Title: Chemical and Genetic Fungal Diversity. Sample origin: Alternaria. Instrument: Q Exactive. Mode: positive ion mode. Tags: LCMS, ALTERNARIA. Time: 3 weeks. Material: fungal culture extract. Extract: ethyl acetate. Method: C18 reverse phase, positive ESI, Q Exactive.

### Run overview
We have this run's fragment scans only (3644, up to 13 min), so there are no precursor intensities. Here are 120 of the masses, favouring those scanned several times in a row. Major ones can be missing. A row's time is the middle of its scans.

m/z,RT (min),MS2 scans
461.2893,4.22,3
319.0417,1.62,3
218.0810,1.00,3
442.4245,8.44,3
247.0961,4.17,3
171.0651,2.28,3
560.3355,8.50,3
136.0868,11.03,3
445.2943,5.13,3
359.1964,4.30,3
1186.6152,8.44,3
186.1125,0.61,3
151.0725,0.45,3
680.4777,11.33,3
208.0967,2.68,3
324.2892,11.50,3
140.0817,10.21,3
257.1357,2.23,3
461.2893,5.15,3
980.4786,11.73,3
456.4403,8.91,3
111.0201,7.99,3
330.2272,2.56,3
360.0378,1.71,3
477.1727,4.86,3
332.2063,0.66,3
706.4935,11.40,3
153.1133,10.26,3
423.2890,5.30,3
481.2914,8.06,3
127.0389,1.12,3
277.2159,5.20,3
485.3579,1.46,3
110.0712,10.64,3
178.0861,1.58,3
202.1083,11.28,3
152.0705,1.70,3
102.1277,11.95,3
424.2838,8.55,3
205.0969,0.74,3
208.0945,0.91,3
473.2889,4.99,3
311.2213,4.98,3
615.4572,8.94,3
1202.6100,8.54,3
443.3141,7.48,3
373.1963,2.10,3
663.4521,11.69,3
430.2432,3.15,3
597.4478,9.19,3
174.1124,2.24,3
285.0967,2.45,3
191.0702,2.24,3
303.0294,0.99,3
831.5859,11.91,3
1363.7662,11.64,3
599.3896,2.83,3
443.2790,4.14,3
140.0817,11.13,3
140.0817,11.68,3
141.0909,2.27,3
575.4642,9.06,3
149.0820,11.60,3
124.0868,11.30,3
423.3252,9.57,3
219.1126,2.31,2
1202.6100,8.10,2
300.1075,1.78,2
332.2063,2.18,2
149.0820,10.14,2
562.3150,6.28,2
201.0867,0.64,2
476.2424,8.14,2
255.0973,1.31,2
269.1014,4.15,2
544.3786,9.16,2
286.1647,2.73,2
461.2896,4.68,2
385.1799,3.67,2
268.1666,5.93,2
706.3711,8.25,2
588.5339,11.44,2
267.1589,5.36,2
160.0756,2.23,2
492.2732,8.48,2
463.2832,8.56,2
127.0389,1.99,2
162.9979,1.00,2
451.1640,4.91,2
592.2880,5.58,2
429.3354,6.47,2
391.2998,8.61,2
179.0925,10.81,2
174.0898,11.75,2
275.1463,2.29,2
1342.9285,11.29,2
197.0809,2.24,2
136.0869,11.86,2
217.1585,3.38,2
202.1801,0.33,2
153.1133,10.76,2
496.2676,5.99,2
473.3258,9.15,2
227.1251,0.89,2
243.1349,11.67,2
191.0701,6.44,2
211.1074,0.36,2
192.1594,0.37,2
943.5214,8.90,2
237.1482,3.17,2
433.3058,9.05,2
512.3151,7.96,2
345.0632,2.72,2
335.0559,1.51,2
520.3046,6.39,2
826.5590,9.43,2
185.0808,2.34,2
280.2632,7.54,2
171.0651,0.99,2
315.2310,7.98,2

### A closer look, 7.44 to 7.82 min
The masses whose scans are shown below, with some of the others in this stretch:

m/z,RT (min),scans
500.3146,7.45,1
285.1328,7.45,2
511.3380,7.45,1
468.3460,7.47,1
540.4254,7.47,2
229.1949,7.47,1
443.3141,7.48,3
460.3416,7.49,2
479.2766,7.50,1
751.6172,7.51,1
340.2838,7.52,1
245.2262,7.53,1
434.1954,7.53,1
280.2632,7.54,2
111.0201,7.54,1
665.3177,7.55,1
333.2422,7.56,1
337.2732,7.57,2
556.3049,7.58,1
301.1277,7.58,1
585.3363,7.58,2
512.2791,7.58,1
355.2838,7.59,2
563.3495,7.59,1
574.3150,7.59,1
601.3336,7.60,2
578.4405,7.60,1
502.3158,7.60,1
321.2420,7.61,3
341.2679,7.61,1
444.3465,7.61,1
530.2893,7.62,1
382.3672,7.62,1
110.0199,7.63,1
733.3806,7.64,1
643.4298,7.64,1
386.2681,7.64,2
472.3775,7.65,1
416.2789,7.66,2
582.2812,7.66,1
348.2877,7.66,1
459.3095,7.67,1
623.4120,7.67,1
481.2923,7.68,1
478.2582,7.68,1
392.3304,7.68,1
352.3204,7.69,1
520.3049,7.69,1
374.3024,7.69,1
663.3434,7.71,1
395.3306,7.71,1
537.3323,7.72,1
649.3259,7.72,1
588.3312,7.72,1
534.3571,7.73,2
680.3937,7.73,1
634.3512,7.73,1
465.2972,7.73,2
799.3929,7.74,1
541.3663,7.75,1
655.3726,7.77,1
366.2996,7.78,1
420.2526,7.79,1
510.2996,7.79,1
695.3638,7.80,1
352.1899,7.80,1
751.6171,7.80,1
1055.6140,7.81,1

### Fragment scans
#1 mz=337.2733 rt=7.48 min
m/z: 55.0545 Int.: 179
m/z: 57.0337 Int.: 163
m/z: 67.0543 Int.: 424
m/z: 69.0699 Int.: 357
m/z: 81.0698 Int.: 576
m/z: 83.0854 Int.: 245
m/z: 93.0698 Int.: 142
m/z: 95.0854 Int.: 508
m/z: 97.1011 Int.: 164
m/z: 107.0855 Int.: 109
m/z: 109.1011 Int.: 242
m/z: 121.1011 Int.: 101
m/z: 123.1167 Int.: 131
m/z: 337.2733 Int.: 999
Composition C21H37O3+; not identified further. (p = 1.00).
Annotated peaks:
- m/z 55.0545 C4H7+
- m/z 57.0337 C3H5O+
- m/z 67.0543 C5H7+
- m/z 69.0699 C5H9+
- m/z 81.0698 C6H9+
- m/z 83.0854 C6H11+
- m/z 93.0698 C7H9+
- m/z 95.0854 C7H11+
- m/z 97.1011 C7H13+
- m/z 107.0855 C8H11+
- m/z 109.1011 C8H13+
- m/z 123.1167 C9H15+
- m/z 337.2733 C21H37O3+ (precursor)

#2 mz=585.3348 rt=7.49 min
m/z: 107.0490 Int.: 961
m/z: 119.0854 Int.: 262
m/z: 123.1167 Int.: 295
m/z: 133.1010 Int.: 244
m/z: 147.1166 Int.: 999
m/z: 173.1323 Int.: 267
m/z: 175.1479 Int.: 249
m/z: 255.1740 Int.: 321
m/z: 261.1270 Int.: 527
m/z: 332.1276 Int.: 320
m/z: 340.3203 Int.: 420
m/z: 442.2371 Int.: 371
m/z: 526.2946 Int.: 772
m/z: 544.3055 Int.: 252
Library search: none. No formula scored well. Fragments with one fitting formula: 173.1323 C13H17+, 147.1166 C11H15+, 133.1010 C10H13+, 123.1167 C9H15+, 119.0854 C9H11+, 107.0490 C7H7O+.

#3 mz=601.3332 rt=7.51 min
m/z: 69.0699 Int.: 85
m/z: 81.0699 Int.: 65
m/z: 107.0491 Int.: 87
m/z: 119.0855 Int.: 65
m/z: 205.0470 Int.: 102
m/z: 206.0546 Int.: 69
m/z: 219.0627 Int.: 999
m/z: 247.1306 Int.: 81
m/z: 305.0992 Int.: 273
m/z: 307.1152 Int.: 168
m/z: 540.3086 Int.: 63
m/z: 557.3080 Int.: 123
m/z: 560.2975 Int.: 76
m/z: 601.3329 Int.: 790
Tentative composition C32H50NaO9+. (p = 0.53).
Annotated peaks:
- m/z 69.0699 C5H9+
- m/z 81.0699 C6H9+
- m/z 107.0491 C7H7O+
- m/z 119.0855 C9H11+
- m/z 205.0470 C9H10NaO4+
- m/z 219.0627 C10H12NaO4+
- m/z 247.1306 C13H20NaO3+
- m/z 305.0992 C14H18NaO6+
- m/z 307.1152 C14H20NaO6+
- m/z 557.3080 C30H46NaO8+ (loss of C2H4O)
- m/z 601.3329 C32H50NaO9+ (precursor)

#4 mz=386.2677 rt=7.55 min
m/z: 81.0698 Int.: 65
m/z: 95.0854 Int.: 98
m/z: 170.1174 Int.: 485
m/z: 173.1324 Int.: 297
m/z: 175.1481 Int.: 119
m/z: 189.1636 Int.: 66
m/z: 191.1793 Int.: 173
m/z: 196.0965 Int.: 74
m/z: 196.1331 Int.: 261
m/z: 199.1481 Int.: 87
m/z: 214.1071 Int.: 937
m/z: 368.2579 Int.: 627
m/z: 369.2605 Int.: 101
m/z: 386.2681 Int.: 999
C24H36NO3+; most likely C24H35NO3 as [M+H]+. No structure assigned. (p = 0.90).
Annotated peaks:
- m/z 81.0698 C6H9+
- m/z 95.0854 C7H11+
- m/z 170.1174 C9H16NO2+
- m/z 173.1324 C13H17+
- m/z 175.1481 C13H19+
- m/z 189.1636 C14H21+ (loss of C10H15NO3)
- m/z 191.1793 C14H23+ (loss of C10H13NO3)
- m/z 196.0965 C10H14NO3+ (loss of C14H22)
- m/z 196.1331 C11H18NO2+ (loss of C13H18O)
- m/z 199.1481 C15H19+ (loss of C9H17NO3)
- m/z 368.2579 C24H34NO2+ (loss of H2O)
- m/z 386.2681 C24H36NO3+ (precursor)

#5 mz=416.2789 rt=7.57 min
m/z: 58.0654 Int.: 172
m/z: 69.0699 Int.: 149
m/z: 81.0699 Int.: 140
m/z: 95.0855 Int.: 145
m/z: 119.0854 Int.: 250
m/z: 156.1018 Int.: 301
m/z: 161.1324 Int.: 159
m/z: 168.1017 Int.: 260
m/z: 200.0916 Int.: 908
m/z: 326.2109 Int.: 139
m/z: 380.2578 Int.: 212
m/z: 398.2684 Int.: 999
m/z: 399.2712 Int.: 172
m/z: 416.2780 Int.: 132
Level 3: related to the [M+H]+ ion of a known compound, CCC(C)c1c(O)c(C(=O)C2C3C(C)CC(C)CC3C=CC2C2(C)OC2C)c(O)n1C, with -CH2 (-14.0157 Da). That gives C25H37NO4 ([M+H]+). Suggests one CH2 fewer (demethylated form or lower homolog). The scaffold is a hypothesis.
Annotated peaks:
- m/z 69.0699 C5H9+
- m/z 81.0699 C6H9+
- m/z 95.0855 C7H11+
- m/z 119.0854 C9H11+
- m/z 156.1018 C8H14NO2+
- m/z 161.1324 C12H17+
- m/z 168.1017 C9H14NO2+
- m/z 200.0916 C9H14NO4+
- m/z 326.2109 C21H28NO2+ (loss of C4H10O2)
- m/z 380.2578 C25H34NO2+ (loss of 2 H2O)
- m/z 398.2684 C25H36NO3+ (loss of H2O)
- m/z 416.2780 C25H38NO4+ (precursor)

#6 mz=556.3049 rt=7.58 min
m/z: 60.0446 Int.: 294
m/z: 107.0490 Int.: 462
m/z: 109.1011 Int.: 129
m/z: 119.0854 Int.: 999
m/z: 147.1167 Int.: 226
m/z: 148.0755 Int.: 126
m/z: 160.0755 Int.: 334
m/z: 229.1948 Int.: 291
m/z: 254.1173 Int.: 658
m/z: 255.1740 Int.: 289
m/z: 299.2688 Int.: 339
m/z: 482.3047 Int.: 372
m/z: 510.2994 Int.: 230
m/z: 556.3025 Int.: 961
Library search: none. Candidate ion formulas, none certain: C35H42NO5+, score 0.84. Assuming C35H42NO5+: assigned product ions: 510.2994 C34H40NO3+, 482.3047 C33H40NO2+, 255.1740 C18H23O+, 254.1173 C16H16NO2+, 229.1948 C17H25+, 160.0755 C10H10NO+, 148.0755 C9H10NO+, 147.1167 C11H15+, 119.0854 C9H11+, 109.1011 C8H13+, 107.0490 C7H7O+, 60.0446 C2H6NO+. Mass differences fit CH2O2 to 510.2994, C2H2O3 to 482.3047.

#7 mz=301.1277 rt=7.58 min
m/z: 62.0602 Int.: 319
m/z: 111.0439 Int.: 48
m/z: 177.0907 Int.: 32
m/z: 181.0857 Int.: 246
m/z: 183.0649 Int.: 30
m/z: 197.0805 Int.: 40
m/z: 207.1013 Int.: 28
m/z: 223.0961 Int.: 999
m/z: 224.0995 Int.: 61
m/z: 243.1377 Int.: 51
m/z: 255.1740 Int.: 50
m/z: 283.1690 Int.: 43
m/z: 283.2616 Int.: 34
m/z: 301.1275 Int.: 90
Tentative composition C14H21O7+. (p = 0.63).
Annotated peaks:
- m/z 111.0439 C6H7O2+ (loss of C8H14O5)
- m/z 181.0857 C10H13O3+ (loss of C4H8O4)
- m/z 197.0805 C10H13O4+ (loss of C4H8O3)
- m/z 223.0961 C12H15O4+ (loss of C2H6O3)
- m/z 301.1275 C14H21O7+ (precursor)

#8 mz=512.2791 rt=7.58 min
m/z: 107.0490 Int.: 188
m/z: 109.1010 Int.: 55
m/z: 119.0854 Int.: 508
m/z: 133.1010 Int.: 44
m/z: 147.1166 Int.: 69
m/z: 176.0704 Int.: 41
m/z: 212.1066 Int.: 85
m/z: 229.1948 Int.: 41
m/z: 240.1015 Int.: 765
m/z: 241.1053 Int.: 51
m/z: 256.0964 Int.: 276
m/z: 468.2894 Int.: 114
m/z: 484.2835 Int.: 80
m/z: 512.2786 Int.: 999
Tentative composition C33H38NO4+. This ion alone may not settle the call. (p = 0.90).
Annotated peaks:
- m/z 107.0490 C7H7O+
- m/z 109.1010 C8H13+
- m/z 119.0854 C9H11+
- m/z 133.1010 C10H13+
- m/z 147.1166 C11H15+
- m/z 176.0704 C10H10NO2+
- m/z 212.1066 C14H14NO+
- m/z 229.1948 C17H25+
- m/z 240.1015 C15H14NO2+
- m/z 256.0964 C15H14NO3+
- m/z 468.2894 C32H38NO2+ (loss of CO2)
- m/z 484.2835 C32H38NO3+ (loss of CO)
- m/z 512.2786 C33H38NO4+ (precursor)

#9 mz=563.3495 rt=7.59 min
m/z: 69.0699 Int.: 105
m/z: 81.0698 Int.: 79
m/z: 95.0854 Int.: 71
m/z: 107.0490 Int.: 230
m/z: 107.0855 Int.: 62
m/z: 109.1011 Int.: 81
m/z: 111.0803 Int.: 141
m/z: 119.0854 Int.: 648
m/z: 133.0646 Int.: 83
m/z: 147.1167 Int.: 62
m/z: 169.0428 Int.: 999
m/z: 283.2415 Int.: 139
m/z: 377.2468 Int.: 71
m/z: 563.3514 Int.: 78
Tentative composition C34H47N2O5+. This scan alone may not settle the call. (p = 0.72).
Annotated peaks:
- m/z 69.0699 C5H9+
- m/z 81.0698 C6H9+
- m/z 95.0854 C7H11+
- m/z 107.0490 C7H7O+
- m/z 107.0855 C8H11+
- m/z 109.1011 C8H13+
- m/z 111.0803 C7H11O+
- m/z 119.0854 C9H11+
- m/z 133.0646 C9H9O+
- m/z 147.1167 C11H15+
- m/z 283.2415 C21H31+
- m/z 377.2468 C26H33O2+ (loss of C8H14N2O3)
- m/z 563.3514 C34H47N2O5+ (precursor)

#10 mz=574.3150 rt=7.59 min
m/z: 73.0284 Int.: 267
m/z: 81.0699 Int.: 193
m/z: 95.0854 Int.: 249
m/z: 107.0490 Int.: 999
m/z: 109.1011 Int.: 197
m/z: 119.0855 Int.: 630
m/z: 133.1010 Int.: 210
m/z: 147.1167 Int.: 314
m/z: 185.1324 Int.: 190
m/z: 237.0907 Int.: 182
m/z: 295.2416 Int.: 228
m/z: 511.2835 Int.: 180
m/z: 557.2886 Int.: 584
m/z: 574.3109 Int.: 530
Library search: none. Candidate ion formulas, none certain: C35H44NO6+, score 0.62; C27H48N3O8S+, score 0.34. Assuming C35H44NO6+: assigned ions: 557.2886 C35H41O6+, 511.2835 C34H39O4+, 295.2416 C22H31+, 237.0907 C16H13O2+, 185.1324 C14H17+, 147.1167 C11H15+, 133.1010 C10H13+, 119.0855 C9H11+, 109.1011 C8H13+, 107.0490 C7H7O+, 95.0854 C7H11+, 81.0699 C6H9+, 73.0284 C3H5O2+. Mass differences fit NH3 to 557.2886.

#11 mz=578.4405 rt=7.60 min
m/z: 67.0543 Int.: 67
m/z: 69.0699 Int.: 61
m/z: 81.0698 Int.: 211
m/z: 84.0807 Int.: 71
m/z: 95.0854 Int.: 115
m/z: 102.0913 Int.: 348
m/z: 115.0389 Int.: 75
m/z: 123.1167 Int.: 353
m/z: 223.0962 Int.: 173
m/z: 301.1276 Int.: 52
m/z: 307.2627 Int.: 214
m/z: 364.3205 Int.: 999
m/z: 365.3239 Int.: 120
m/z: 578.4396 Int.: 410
Tentative composition C34H60NO6+. (p = 0.51).
Annotated peaks:
- m/z 67.0543 C5H7+
- m/z 69.0699 C5H9+
- m/z 81.0698 C6H9+
- m/z 84.0807 C5H10N+
- m/z 95.0854 C7H11+
- m/z 102.0913 C5H12NO+
- m/z 115.0389 C5H7O3+
- m/z 123.1167 C9H15+
- m/z 223.0962 C12H15O4+
- m/z 307.2627 C20H35O2+
- m/z 364.3205 C23H42NO2+
- m/z 578.4396 C34H60NO6+ (precursor)

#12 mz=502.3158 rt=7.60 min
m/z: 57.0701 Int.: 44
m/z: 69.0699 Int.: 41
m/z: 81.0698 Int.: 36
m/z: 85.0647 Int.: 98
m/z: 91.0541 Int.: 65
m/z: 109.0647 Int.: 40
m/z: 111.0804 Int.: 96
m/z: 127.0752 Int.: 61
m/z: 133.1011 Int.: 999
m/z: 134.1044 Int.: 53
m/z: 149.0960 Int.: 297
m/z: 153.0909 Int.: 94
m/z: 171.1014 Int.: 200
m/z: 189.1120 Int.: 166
Level 3: C29H40O6 | [M+NH4]+ | CCCC1OC(c2ccc(CCC)cc2)OC2C(C(O)CO)OC(c3ccc(CCC)cc3)OC12 or isomer. Class: Benzenoids / Benzene and substituted derivatives.
Annotated peaks:
- m/z 85.0647 C5H9O+
- m/z 91.0541 C7H7+
- m/z 109.0647 C7H9O+
- m/z 133.1011 C10H13+
- m/z 149.0960 C10H13O+
- m/z 153.0909 C9H13O2+
- m/z 171.1014 C9H15O3+
- m/z 189.1120 C9H17O4+

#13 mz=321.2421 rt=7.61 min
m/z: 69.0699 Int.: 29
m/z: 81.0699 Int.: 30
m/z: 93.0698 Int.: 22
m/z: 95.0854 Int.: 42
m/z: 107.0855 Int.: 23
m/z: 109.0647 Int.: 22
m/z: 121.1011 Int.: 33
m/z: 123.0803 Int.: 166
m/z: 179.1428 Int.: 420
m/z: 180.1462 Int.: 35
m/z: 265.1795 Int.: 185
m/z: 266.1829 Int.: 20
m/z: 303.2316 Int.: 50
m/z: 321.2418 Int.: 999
Tentatively the lipid FA 20:4;O (C20H32O3, [M+H]+). (p = 0.53).
Annotated peaks:
- m/z 69.0699 C5H9+
- m/z 81.0699 C6H9+
- m/z 93.0698 C7H9+
- m/z 95.0854 C7H11+
- m/z 107.0855 C8H11+
- m/z 109.0647 C7H9O+
- m/z 123.0803 C8H11O+ (loss of C12H22O2)
- m/z 179.1428 C12H19O+ (loss of C8H14O2)
- m/z 265.1795 C16H25O3+ (loss of C4H8)
- m/z 303.2316 C20H31O2+ (loss of H2O)
- m/z 321.2418 C20H33O3+ (precursor)

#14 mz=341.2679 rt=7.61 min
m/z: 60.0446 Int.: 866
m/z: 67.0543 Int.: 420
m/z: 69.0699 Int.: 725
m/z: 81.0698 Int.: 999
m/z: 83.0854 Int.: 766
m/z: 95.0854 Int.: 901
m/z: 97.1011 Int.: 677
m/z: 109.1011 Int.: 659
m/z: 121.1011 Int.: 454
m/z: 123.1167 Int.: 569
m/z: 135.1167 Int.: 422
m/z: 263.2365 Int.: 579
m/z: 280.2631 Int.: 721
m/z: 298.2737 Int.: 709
Composition C20H37O4+; not identified further. (p = 1.00).
Annotated peaks:
- m/z 67.0543 C5H7+
- m/z 69.0699 C5H9+
- m/z 81.0698 C6H9+
- m/z 83.0854 C6H11+
- m/z 95.0854 C7H11+
- m/z 97.1011 C7H13+
- m/z 109.1011 C8H13+
- m/z 123.1167 C9H15+
- m/z 135.1167 C10H15+
- m/z 263.2365 C18H31O+ (loss of C2H6O3)

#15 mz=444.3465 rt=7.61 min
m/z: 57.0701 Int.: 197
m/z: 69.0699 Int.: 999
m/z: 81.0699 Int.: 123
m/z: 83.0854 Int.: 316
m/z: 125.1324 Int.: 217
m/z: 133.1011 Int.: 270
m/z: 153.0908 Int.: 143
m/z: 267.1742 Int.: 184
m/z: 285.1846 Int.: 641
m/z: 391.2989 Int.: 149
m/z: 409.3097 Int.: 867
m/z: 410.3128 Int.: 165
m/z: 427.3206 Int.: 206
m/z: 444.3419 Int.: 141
Composition C28H46NO3+; not identified further. (p = 1.00).
Annotated peaks:
- m/z 57.0701 C4H9+
- m/z 69.0699 C5H9+
- m/z 81.0699 C6H9+
- m/z 83.0854 C6H11+
- m/z 125.1324 C9H17+
- m/z 133.1011 C10H13+
- m/z 153.0908 C9H13O2+
- m/z 285.1846 C19H25O2+ (loss of C9H21NO)
- m/z 391.2989 C28H39O+ (loss of 2 H2O + NH3)
- m/z 409.3097 C28H41O2+ (loss of H2O + NH3)
- m/z 427.3206 C28H43O3+ (loss of NH3)
- m/z 444.3419 C28H46NO3+ (precursor)

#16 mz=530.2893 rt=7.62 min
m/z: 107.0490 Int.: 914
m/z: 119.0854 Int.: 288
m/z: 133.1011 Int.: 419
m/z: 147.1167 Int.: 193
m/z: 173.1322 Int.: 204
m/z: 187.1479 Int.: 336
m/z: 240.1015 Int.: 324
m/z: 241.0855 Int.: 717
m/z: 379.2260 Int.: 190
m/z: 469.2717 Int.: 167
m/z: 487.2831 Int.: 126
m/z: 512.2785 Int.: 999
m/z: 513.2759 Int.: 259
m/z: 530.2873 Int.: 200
Composition C33H40NO5+; not identified further. (p = 0.95).
Annotated peaks:
- m/z 107.0490 C7H7O+
- m/z 119.0854 C9H11+
- m/z 133.1011 C10H13+
- m/z 147.1167 C11H15+
- m/z 173.1322 C13H17+
- m/z 187.1479 C14H19+
- m/z 240.1015 C15H14NO2+
- m/z 241.0855 C15H13O3+
- m/z 379.2260 C25H31O3+ (loss of C8H9NO2)
- m/z 469.2717 C32H37O3+ (loss of CH3NO2)
- m/z 487.2831 C32H39O4+ (loss of HNCO)
- m/z 512.2785 C33H38NO4+ (loss of H2O)
- m/z 530.2873 C33H40NO5+ (precursor)

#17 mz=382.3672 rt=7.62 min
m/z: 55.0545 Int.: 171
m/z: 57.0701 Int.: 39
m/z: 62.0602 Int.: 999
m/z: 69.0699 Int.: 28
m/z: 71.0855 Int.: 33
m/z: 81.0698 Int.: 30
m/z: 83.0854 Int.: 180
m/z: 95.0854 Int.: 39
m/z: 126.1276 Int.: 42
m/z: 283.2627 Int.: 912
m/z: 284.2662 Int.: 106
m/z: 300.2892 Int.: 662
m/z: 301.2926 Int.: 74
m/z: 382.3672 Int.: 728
[M+H]+ of NAE 22:1, C24H47NO2 (rule-based lipid annotation).
Annotated peaks:
- m/z 55.0545 C4H7+
- m/z 62.0602 C2H8NO+
- m/z 83.0854 C6H11+
- m/z 126.1276 C8H16N+
- m/z 283.2627 C18H35O2+ (loss of C6H13N)
- m/z 300.2892 C18H38NO2+ (loss of C6H10)
- m/z 382.3672 C24H48NO2+ (precursor)

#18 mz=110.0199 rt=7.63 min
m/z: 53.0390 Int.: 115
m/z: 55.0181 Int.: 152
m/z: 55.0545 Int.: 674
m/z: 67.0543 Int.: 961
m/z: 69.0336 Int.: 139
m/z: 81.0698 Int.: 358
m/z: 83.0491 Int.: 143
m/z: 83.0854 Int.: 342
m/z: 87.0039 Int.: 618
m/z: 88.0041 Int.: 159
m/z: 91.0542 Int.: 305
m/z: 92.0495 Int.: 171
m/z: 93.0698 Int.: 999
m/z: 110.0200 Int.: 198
Likely inorganic or metal-containing ion. This scan alone may not settle the call. (p = 0.89)

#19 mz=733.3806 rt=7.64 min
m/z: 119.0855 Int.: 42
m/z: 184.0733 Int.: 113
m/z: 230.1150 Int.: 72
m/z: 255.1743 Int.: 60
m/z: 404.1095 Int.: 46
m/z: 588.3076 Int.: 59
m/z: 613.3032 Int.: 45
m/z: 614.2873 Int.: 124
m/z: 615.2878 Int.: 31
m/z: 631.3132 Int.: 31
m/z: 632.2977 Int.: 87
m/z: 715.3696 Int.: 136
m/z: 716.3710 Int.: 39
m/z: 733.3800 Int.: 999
Best formula C43H51F3N2O5 as [M+H]+; not identified further.
Annotated peaks:
- m/z 230.1150 C12H15F3N+
- m/z 614.2873 C38H39F3NO3+ (loss of C5H13NO2)
- m/z 632.2977 C38H41F3NO4+ (loss of C5H11NO)
- m/z 715.3696 C43H50F3N2O4+ (loss of H2O)
- m/z 733.3800 C43H52F3N2O5+ (precursor)

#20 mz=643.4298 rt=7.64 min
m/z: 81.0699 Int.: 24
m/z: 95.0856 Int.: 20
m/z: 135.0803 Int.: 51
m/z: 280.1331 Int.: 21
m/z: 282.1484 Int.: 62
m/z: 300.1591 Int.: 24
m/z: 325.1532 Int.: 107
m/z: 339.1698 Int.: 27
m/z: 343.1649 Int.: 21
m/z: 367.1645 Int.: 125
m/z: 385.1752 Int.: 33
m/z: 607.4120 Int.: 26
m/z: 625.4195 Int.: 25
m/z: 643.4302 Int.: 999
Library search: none. No formula scored well. Mass differences fit H2O to 625.4195. Fragments with one fitting formula: 135.0803 C9H11O+, 95.0856 C7H11+, 81.0699 C6H9+.

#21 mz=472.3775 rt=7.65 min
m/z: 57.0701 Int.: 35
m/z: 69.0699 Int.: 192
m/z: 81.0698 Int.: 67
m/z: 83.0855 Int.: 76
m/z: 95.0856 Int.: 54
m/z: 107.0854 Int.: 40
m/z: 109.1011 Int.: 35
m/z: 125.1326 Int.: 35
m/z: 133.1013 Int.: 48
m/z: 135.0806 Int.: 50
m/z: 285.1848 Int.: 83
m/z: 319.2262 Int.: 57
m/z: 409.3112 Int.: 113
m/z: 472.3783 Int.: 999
Composition C30H50NO3+; not identified further. (p = 0.95).
Annotated peaks:
- m/z 57.0701 C4H9+
- m/z 69.0699 C5H9+
- m/z 81.0698 C6H9+
- m/z 83.0855 C6H11+
- m/z 95.0856 C7H11+
- m/z 107.0854 C8H11+
- m/z 109.1011 C8H13+
- m/z 125.1326 C9H17+
- m/z 133.1013 C10H13+
- m/z 135.0806 C9H11O+
- m/z 285.1848 C19H25O2+ (loss of C11H25NO)
- m/z 319.2262 C20H31O3+ (loss of C10H19N)
- m/z 472.3783 C30H50NO3+ (precursor)

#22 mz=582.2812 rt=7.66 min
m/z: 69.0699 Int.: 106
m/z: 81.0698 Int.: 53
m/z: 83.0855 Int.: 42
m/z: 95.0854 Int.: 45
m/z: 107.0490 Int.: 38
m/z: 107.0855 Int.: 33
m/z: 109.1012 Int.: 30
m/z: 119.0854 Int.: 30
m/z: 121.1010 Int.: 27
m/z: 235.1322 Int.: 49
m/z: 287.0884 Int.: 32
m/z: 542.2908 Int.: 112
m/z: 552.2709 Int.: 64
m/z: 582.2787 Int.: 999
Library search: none. No formula scored well. Mass differences fit CH2O to 552.2709. Fragments with one fitting formula: 119.0854 C9H11+, 109.1012 C8H13+, 107.0855 C8H11+, 107.0490 C7H7O+, 95.0854 C7H11+, 83.0855 C6H11+, 81.0698 C6H9+, 69.0699 C5H9+.

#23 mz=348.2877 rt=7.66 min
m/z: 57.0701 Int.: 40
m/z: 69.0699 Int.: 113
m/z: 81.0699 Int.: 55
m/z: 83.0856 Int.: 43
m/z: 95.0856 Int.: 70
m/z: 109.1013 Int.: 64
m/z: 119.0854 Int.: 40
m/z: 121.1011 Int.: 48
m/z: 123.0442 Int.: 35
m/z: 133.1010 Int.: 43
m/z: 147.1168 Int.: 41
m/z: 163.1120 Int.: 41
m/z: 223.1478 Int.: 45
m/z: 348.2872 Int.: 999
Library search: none. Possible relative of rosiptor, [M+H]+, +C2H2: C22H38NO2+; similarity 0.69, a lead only. No formula scored well. Fragments with one fitting formula: 147.1168 C11H15+, 133.1010 C10H13+, 123.0442 C7H7O2+, 119.0854 C9H11+, 109.1013 C8H13+, 95.0856 C7H11+, 83.0856 C6H11+, 81.0699 C6H9+, 69.0699 C5H9+, 57.0701 C4H9+.

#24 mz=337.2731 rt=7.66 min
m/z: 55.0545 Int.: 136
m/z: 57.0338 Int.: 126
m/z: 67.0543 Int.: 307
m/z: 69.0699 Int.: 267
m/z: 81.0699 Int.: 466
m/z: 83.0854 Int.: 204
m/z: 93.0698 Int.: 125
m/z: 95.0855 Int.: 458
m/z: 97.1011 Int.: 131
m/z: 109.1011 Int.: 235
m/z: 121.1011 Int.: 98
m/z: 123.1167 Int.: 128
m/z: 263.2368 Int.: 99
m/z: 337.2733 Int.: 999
Composition C21H37O3+; not identified further. (p = 1.00).
Annotated peaks:
- m/z 55.0545 C4H7+
- m/z 57.0338 C3H5O+
- m/z 67.0543 C5H7+
- m/z 69.0699 C5H9+
- m/z 81.0699 C6H9+
- m/z 83.0854 C6H11+
- m/z 93.0698 C7H9+
- m/z 95.0855 C7H11+
- m/z 97.1011 C7H13+
- m/z 109.1011 C8H13+
- m/z 123.1167 C9H15+
- m/z 263.2368 C18H31O+ (loss of C3H6O2)
- m/z 337.2733 C21H37O3+ (precursor)

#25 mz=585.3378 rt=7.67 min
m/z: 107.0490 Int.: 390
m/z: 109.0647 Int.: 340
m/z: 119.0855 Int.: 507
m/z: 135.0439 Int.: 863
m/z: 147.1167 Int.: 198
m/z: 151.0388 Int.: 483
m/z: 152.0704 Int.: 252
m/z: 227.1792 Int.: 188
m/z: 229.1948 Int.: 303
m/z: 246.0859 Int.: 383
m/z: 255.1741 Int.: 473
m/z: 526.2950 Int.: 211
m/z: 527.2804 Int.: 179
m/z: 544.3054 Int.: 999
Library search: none. No formula scored well. Fragments with one fitting formula: 152.0704 C8H10NO2+, 147.1167 C11H15+, 119.0855 C9H11+, 109.0647 C7H9O+, 107.0490 C7H7O+.

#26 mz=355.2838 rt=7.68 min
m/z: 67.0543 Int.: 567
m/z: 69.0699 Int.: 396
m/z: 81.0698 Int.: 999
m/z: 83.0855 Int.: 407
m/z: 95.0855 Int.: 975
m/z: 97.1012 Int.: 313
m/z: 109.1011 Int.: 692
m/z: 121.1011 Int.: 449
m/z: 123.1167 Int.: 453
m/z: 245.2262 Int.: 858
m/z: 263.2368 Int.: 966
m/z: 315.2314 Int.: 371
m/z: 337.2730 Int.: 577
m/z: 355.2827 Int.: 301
C21H39O4+; most likely C21H38O4 as [M+H]+. No structure assigned. (p = 0.97).
Annotated peaks:
- m/z 67.0543 C5H7+
- m/z 69.0699 C5H9+
- m/z 81.0698 C6H9+
- m/z 83.0855 C6H11+
- m/z 95.0855 C7H11+
- m/z 97.1012 C7H13+
- m/z 109.1011 C8H13+
- m/z 123.1167 C9H15+
- m/z 245.2262 C18H29+
- m/z 263.2368 C18H31O+ (loss of C3H8O3)
- m/z 337.2730 C21H37O3+ (loss of H2O)
- m/z 355.2827 C21H39O4+ (precursor)

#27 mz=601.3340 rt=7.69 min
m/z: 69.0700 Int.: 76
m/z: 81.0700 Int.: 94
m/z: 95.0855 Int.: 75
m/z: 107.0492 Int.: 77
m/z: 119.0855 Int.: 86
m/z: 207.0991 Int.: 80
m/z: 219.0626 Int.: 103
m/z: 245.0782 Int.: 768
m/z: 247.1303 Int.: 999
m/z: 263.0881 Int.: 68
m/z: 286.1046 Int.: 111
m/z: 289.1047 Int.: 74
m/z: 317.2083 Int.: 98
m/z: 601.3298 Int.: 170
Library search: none. Candidate ion formulas, none certain: C32H50NaO9+, score 0.37. Fragments with one fitting formula: 119.0855 C9H11+, 107.0492 C7H7O+, 95.0855 C7H11+, 81.0700 C6H9+, 69.0700 C5H9+.

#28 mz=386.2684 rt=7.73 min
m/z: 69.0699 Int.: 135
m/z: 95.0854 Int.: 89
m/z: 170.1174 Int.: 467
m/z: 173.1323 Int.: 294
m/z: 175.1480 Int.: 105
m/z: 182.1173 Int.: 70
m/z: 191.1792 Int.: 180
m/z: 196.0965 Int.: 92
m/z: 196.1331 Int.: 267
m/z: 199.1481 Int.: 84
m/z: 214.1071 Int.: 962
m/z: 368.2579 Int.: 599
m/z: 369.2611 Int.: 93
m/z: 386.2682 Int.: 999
C24H36NO3+; most likely C24H35NO3 as [M+H]+. No structure assigned. (p = 0.91).
Annotated peaks:
- m/z 69.0699 C5H9+
- m/z 95.0854 C7H11+
- m/z 170.1174 C9H16NO2+
- m/z 173.1323 C13H17+
- m/z 175.1480 C13H19+
- m/z 182.1173 C10H16NO2+
- m/z 191.1792 C14H23+ (loss of C10H13NO3)
- m/z 196.0965 C10H14NO3+ (loss of C14H22)
- m/z 196.1331 C11H18NO2+ (loss of C13H18O)
- m/z 199.1481 C15H19+ (loss of C9H17NO3)
- m/z 368.2579 C24H34NO2+ (loss of H2O)
- m/z 386.2682 C24H36NO3+ (precursor)

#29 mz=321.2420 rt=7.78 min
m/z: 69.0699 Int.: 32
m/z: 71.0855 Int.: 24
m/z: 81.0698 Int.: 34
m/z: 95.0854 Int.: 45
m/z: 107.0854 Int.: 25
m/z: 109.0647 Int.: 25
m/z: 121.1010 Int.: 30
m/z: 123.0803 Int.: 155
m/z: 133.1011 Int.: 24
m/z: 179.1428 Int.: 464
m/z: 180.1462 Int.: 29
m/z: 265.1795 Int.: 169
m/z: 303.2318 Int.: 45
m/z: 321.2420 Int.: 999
Tentatively the lipid FA 20:4;O (C20H32O3, [M+H]+). (p = 0.53).
Annotated peaks:
- m/z 69.0699 C5H9+
- m/z 71.0855 C5H11+
- m/z 81.0698 C6H9+
- m/z 95.0854 C7H11+
- m/z 107.0854 C8H11+
- m/z 109.0647 C7H9O+
- m/z 123.0803 C8H11O+ (loss of C12H22O2)
- m/z 133.1011 C10H13+ (loss of C10H20O3)
- m/z 179.1428 C12H19O+ (loss of C8H14O2)
- m/z 265.1795 C16H25O3+ (loss of C4H8)
- m/z 303.2318 C20H31O2+ (loss of H2O)
- m/z 321.2420 C20H33O3+ (precursor)

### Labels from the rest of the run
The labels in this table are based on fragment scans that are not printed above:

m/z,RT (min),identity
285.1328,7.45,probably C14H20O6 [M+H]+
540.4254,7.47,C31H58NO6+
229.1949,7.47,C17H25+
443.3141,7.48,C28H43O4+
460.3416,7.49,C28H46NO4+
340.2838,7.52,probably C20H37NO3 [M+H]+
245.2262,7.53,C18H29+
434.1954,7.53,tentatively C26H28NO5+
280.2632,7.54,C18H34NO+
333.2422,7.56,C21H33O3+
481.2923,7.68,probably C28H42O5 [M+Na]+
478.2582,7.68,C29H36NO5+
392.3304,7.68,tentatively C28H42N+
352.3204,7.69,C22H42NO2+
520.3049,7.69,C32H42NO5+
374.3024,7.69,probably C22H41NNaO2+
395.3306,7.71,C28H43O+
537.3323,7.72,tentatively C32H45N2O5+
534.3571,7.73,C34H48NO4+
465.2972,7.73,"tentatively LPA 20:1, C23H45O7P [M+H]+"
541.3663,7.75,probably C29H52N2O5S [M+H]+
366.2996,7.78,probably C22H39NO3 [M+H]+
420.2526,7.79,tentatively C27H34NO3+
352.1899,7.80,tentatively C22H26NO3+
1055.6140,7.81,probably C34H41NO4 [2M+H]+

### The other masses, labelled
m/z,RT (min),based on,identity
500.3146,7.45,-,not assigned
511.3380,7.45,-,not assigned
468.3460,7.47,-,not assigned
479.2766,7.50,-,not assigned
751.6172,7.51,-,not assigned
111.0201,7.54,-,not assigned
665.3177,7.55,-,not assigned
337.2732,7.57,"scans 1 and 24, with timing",probably [M+H-H2O]+ of the molecule that gives 355.2838 (C21H38O4)
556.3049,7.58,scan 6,not assigned
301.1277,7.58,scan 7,tentatively C14H21O7+
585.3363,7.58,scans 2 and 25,not assigned
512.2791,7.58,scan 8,tentatively C33H38NO4+
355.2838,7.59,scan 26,probably C21H38O4 [M+H]+
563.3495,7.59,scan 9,tentatively C34H47N2O5+
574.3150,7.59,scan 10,not assigned
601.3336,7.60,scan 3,tentatively C32H50NaO9+
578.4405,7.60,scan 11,tentatively C34H60NO6+
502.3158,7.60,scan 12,"tentatively CCCc1ccc(C2OC(C(O)CO)C3OC(c4ccc(CCC)cc4)OC(CCC)C3O2)cc1 or an isomer, C29H40O6 [M+NH4]+"
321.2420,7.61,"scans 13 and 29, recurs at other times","tentatively FA 20:4;O, C20H32O3 [M+H]+ (perhaps background, or a peak's tail)"
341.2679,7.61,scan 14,C20H37O4+
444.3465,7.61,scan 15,C28H46NO3+
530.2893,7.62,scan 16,C33H40NO5+
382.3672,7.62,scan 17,"NAE 22:1, C24H47NO2 [M+H]+"
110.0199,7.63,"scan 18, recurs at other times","probably an inorganic or metal-containing ion (perhaps background, or a peak's tail)"
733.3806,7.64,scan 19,probably C43H51F3N2O5 [M+H]+
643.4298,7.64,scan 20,not assigned
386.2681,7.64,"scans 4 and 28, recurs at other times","probably C24H35NO3 [M+H]+ (perhaps background, or a peak's tail)"
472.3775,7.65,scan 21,C30H50NO3+
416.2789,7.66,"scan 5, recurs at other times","probably C25H37NO4 [M+H]+ (perhaps background, or a peak's tail)"
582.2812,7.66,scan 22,not assigned
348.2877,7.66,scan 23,not assigned
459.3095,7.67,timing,probably [M+H]+ of the molecule that gives 481.2923 (C28H42O5)
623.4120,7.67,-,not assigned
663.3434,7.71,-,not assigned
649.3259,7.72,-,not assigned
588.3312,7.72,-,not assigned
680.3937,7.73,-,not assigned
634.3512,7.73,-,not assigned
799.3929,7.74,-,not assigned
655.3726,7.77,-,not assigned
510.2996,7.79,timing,probably [M+H-H2O]+ of the molecule that gives 1055.6140 (C34H41NO4)
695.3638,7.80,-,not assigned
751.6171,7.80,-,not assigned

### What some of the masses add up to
- At 7.59 min, 2 masses probably come from one molecule, C21H38O4: 355.2838 [M+H]+ and 337.2732 [M+H-H2O]+.
- At 7.68 min, 2 masses probably come from one molecule, C28H42O5: 481.2923 [M+Na]+ and 459.3095 [M+H]+.
- At 7.81 min, 2 masses probably come from one molecule, C34H41NO4: 1055.6140 [2M+H]+ and 510.2996 [M+H-H2O]+.